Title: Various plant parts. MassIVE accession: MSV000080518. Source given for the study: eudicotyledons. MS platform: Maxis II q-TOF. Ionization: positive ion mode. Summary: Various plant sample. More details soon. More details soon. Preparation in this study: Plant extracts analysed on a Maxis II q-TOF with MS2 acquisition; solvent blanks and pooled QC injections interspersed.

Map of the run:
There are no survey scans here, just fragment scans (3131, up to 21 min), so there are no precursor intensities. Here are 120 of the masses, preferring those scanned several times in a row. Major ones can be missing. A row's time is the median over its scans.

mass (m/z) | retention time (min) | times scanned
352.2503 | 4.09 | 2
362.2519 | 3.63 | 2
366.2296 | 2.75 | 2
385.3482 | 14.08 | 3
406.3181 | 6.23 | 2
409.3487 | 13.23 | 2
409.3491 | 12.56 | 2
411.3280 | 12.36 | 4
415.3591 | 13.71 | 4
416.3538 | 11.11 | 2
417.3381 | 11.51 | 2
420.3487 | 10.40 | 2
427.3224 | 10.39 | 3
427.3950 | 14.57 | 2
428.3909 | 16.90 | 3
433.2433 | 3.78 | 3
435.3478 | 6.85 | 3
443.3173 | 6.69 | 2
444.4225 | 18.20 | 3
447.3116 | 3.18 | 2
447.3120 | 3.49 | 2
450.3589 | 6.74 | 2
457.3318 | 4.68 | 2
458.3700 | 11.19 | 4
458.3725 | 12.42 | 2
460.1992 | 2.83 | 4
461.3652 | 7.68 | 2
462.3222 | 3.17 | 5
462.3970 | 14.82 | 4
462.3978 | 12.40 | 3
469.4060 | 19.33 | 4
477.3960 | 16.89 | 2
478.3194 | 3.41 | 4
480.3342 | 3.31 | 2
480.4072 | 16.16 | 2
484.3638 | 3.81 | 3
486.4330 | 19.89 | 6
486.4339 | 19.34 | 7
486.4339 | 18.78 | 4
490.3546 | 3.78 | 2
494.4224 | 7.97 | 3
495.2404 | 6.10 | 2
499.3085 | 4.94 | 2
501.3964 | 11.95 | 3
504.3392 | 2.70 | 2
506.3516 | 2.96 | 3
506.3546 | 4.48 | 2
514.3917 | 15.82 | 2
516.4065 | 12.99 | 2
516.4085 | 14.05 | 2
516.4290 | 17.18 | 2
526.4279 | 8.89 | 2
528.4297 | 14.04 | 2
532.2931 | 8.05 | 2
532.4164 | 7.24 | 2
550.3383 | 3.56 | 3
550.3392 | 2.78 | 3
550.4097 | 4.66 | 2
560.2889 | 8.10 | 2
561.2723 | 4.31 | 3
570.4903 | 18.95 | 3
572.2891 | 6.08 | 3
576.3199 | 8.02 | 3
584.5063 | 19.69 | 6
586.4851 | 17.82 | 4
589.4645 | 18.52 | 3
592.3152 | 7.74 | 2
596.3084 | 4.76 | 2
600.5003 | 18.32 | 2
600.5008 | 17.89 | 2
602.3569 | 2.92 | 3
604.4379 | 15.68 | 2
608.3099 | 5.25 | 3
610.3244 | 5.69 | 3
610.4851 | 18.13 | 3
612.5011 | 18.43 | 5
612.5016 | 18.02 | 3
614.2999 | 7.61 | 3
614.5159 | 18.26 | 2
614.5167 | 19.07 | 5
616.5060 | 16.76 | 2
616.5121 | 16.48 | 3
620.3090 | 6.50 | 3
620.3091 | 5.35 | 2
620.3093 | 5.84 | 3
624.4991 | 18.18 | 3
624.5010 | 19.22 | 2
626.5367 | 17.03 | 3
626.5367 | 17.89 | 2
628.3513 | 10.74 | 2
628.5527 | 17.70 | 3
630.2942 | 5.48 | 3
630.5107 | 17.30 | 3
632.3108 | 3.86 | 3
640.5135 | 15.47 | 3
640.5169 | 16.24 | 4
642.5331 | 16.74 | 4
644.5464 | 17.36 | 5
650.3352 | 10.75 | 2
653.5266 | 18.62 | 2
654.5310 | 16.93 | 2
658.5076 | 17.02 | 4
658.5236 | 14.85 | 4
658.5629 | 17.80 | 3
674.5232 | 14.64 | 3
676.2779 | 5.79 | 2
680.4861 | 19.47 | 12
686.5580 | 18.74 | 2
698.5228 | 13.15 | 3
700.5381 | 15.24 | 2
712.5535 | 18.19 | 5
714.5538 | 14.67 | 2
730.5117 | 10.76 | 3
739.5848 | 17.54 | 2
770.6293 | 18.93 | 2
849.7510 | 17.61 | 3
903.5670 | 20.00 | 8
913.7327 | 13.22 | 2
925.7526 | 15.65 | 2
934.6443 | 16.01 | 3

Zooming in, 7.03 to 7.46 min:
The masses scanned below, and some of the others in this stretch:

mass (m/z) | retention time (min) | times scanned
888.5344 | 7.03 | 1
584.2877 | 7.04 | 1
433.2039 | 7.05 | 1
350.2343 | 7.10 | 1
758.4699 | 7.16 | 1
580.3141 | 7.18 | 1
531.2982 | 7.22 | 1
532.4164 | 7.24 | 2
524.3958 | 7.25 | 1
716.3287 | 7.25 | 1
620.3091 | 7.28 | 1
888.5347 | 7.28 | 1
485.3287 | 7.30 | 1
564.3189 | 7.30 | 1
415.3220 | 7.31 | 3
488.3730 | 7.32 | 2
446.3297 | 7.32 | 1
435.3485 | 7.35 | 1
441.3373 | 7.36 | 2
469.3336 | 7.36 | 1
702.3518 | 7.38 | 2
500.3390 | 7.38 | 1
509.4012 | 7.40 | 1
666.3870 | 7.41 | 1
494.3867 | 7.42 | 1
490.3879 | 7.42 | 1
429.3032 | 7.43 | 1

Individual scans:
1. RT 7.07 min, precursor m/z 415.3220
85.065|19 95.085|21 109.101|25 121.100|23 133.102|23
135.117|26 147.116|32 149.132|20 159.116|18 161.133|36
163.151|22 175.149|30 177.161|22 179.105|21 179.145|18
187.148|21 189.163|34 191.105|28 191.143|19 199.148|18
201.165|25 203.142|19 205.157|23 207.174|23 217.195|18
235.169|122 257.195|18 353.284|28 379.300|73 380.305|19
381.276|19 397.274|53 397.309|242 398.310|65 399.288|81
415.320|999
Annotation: The ion is C27H43O3+. Confidence 0.98.

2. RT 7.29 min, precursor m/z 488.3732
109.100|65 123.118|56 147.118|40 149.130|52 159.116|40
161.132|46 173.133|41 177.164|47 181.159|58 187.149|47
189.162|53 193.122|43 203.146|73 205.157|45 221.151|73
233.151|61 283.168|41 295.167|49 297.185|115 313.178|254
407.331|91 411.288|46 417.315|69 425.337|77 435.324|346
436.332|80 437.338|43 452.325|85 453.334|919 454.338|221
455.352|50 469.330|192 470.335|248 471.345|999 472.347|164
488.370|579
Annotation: Fragments: 471.345 C30H47O4+, 453.334 C30H45O3+, 435.324 C30H43O2+, 417.315 C30H41O+, 407.331 C29H43O+, 109.100 C8H13+. C30H50NO4+; most likely C30H46O4 as [M+NH4]+. No structure assigned. Confidence 0.96.

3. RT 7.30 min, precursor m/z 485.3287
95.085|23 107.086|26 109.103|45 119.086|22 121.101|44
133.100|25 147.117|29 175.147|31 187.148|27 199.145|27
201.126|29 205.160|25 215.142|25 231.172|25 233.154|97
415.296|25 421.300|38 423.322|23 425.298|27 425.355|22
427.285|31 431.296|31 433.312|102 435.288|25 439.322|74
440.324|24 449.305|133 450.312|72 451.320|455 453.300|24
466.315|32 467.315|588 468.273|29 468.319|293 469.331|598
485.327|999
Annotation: Losses from the precursor: H2O to 467.315, 2 H2O to 449.305, CH2O2 to 439.322. The ion is C30H45O5+.

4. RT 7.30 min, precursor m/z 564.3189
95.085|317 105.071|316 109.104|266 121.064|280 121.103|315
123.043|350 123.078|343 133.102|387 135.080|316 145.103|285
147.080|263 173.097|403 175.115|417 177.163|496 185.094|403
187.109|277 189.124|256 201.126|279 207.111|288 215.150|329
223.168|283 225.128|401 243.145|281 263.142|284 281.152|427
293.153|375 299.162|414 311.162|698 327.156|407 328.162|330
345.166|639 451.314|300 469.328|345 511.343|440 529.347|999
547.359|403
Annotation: Tentative composition C30H46NO9+. This scan alone may not settle the call.

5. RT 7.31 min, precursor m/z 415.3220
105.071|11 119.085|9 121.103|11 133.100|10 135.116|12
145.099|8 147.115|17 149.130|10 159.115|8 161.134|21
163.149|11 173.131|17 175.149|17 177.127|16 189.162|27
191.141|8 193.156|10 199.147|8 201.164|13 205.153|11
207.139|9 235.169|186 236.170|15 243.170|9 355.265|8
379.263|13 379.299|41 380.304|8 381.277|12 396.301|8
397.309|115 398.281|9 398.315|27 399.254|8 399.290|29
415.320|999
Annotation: Peaks explained: 399.290 C26H39O3+, 397.309 C27H41O2+, 379.299 C27H39O+, 235.169 C15H23O2+. The ion is C27H43O3+. Confidence 1.00.

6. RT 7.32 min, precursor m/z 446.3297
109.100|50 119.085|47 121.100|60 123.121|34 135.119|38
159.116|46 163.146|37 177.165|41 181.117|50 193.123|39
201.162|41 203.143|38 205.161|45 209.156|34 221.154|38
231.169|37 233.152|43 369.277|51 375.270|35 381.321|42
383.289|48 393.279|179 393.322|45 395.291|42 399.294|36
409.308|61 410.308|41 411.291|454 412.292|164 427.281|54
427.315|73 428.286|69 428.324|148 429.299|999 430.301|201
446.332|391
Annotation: Losses from the precursor: H2O + NH3 to 411.291. Tentative composition C27H44NO4+. Another ion of the same compound would help confirm this. Confidence 0.53.

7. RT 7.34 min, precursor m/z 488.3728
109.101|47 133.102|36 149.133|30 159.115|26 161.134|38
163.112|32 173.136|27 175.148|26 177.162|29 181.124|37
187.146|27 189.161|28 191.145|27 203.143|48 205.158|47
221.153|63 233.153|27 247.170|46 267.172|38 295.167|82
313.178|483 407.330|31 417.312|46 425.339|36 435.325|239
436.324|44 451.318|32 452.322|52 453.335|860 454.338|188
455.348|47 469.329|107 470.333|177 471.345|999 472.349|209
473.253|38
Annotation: Losses from the precursor: NH3 to 471.345, H2O + NH3 to 453.335. Formula candidates: C28H51NNaO4+, score 0.08.

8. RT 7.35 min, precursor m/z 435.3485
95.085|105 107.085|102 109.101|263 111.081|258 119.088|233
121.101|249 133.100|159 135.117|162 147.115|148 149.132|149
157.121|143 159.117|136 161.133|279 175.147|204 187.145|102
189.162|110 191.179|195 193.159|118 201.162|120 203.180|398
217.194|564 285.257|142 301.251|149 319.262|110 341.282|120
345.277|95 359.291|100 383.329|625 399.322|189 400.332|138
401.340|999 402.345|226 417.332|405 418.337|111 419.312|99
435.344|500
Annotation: Low-mass fragments fit 159.117 C12H15+, 111.081 C7H11O+, 109.101 C8H13+, 107.085 C8H11+, 95.085 C7H11+. Formula candidates: C27H47O4+, score 0.77. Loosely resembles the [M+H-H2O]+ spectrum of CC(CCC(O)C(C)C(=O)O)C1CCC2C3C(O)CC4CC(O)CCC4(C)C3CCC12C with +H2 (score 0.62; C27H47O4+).

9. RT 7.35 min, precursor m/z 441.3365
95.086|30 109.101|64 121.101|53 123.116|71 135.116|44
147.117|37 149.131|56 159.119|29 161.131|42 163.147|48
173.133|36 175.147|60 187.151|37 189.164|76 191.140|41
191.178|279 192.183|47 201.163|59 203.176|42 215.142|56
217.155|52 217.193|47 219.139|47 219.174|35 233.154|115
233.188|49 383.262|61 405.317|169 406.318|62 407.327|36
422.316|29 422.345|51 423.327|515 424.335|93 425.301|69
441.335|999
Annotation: Fragment formulas: 423.327 C29H43O2+, 405.317 C29H41O+. C29H45O3+; most likely C29H44O3 as [M+H]+. No structure assigned. Confidence 0.82.

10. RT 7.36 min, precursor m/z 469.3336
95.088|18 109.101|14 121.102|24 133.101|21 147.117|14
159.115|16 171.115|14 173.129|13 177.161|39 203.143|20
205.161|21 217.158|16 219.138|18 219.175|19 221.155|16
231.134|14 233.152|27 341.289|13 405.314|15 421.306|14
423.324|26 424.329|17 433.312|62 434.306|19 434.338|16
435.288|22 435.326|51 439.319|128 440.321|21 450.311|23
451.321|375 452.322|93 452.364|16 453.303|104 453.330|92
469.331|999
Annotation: The ion is C30H45O4+. Confidence 0.99.
Ranked candidates for C30H44O4 [M+H]+:
Ganoderic acid dm, CC(=CCCC(C)C1CCC2(C)C3=C(CCC12C)C1(C)CCC(=O)C(C)(C)C1CC3=O)C(=O)O 0.20
ganoderic acid TR 1, CC(=CCCC(C)C1CC(O)C2(C)C3=CCC4C(C)(C)C(=O)CCC4(C)C3=CCC12C)C(=O)O 0.08
3,23-Dioxocycloart-24-en-26-oic acid, CC(=CC(=O)CC(C)C1CCC2(C)C3CCC4C(C)(C)C(=O)CCC45CC35CCC12C)C(=O)O 0.03
none of these 0.69

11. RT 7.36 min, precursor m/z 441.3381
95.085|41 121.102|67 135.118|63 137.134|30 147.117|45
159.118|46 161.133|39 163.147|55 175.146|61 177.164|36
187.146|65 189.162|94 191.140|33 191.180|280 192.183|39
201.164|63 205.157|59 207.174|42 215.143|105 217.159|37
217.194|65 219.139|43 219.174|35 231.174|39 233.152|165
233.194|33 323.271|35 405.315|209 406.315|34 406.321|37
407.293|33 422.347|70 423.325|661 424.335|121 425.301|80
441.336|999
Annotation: The ion is C29H45O3+. Confidence 1.00.

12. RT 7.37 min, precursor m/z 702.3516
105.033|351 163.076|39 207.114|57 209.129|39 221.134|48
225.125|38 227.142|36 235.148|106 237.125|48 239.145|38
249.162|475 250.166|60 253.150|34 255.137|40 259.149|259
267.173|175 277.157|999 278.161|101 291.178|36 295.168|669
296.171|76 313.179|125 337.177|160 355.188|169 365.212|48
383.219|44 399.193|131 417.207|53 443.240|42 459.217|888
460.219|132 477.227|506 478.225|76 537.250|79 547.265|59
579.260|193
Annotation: Assigned ions: 295.168 C20H23O2+, 277.157 C20H21O+. C37H52NO12+; most likely C37H48O12 as [M+NH4]+. No structure assigned. Confidence 0.99.

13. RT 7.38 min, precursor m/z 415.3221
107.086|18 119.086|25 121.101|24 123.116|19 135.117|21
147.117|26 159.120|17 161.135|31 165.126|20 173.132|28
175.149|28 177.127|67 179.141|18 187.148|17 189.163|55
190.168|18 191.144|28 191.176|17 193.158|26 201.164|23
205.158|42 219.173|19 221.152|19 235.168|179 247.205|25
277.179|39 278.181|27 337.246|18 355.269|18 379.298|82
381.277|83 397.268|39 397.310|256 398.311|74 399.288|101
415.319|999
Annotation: The ion is C27H43O3+. Confidence 0.99.

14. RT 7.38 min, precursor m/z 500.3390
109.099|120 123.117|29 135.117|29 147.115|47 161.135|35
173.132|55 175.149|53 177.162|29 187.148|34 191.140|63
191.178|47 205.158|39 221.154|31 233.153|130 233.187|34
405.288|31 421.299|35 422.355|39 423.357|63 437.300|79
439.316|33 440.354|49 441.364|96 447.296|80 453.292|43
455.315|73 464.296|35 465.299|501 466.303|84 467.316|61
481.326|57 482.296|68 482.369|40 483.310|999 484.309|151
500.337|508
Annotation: C30H46NO5+; most likely C30H42O5 as [M+NH4]+. No structure assigned. Confidence 0.92.

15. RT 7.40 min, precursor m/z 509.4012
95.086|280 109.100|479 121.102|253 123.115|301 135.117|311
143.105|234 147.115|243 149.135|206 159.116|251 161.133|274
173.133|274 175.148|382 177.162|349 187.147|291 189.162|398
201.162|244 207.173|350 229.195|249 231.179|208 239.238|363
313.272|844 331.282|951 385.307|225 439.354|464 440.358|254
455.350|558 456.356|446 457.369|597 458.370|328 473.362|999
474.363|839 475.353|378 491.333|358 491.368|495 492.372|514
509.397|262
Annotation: Losses from the precursor: NH3 to 492.372, H2O + NH3 to 474.363. Low-mass fragments fit 173.133 C13H17+, 95.086 C7H11+.

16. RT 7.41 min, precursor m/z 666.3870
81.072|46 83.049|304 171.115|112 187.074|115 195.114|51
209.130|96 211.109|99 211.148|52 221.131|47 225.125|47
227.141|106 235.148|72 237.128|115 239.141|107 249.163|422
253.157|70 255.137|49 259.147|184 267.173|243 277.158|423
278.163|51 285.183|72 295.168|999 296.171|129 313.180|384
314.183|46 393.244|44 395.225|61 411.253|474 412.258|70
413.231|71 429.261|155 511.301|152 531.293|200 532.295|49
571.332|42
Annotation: Tentative composition C35H56NO11+. Confidence 0.59.

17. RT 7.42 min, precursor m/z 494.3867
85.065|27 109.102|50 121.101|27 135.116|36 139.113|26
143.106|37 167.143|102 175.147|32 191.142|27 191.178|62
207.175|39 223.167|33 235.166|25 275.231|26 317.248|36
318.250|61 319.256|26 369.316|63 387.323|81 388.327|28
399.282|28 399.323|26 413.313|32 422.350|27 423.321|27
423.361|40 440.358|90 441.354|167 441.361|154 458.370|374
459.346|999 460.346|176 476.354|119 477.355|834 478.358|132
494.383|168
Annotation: Losses from the precursor: H2O + NH3 to 459.346. Fragment formulas: 477.355 C29H49O5+, 459.346 C29H47O4+, 167.143 C11H19O+. Tentative composition C29H52NO5+. Confidence 0.81.

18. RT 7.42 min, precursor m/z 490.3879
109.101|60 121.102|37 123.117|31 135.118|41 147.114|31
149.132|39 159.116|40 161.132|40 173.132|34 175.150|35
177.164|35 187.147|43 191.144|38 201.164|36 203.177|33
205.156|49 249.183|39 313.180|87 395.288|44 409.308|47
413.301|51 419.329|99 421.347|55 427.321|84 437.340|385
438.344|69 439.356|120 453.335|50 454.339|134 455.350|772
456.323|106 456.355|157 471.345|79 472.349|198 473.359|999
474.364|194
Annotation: Losses from the precursor: NH3 to 473.359, H2O + NH3 to 455.350. Tentative composition C30H52NO4+. This scan alone may not settle the call.

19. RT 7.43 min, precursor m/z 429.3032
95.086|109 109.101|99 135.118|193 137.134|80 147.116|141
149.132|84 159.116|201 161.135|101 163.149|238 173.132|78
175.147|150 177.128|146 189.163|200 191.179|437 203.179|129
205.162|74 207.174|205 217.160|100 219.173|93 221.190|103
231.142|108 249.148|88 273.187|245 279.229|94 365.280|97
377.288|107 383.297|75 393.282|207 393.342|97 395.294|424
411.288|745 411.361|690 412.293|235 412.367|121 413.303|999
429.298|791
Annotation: Losses from the precursor: 2 H2O to 393.282. Tentative composition C27H41O4+.

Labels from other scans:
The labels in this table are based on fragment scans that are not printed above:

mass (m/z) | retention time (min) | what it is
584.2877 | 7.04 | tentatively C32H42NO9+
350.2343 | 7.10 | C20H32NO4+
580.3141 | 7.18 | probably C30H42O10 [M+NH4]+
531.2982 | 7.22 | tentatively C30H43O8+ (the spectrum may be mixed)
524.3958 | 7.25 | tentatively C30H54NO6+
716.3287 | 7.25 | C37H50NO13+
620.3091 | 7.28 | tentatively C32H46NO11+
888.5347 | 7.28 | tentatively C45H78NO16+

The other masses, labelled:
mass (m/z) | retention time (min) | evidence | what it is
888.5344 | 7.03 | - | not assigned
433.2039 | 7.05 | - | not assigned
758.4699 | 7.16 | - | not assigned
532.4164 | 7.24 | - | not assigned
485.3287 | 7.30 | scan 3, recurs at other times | probably C30H45O5+ (perhaps background, or a peak's tail)
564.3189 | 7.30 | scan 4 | tentatively C30H46NO9+
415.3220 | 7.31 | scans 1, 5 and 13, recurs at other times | C27H43O3+ (perhaps background, or a peak's tail)
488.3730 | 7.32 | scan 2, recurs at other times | probably C30H46O4 [M+NH4]+ (perhaps background, or a peak's tail)
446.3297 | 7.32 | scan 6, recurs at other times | tentatively C27H44NO4+ (perhaps background, or a peak's tail)
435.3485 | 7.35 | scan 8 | not assigned
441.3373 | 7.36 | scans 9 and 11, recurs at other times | probably C29H44O3 [M+H]+ (perhaps background, or a peak's tail)
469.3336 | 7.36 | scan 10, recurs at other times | C30H45O4+ (perhaps background, or a peak's tail)
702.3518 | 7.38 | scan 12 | probably C37H48O12 [M+NH4]+
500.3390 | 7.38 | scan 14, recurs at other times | probably C30H42O5 [M+NH4]+ (perhaps background, or a peak's tail)
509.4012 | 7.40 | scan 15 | not assigned
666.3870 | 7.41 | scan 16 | tentatively C35H56NO11+
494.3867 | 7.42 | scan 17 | tentatively C29H52NO5+
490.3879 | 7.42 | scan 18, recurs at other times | tentatively C30H52NO4+ (perhaps background, or a peak's tail)
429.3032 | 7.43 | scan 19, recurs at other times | tentatively C27H41O4+ (perhaps background, or a peak's tail)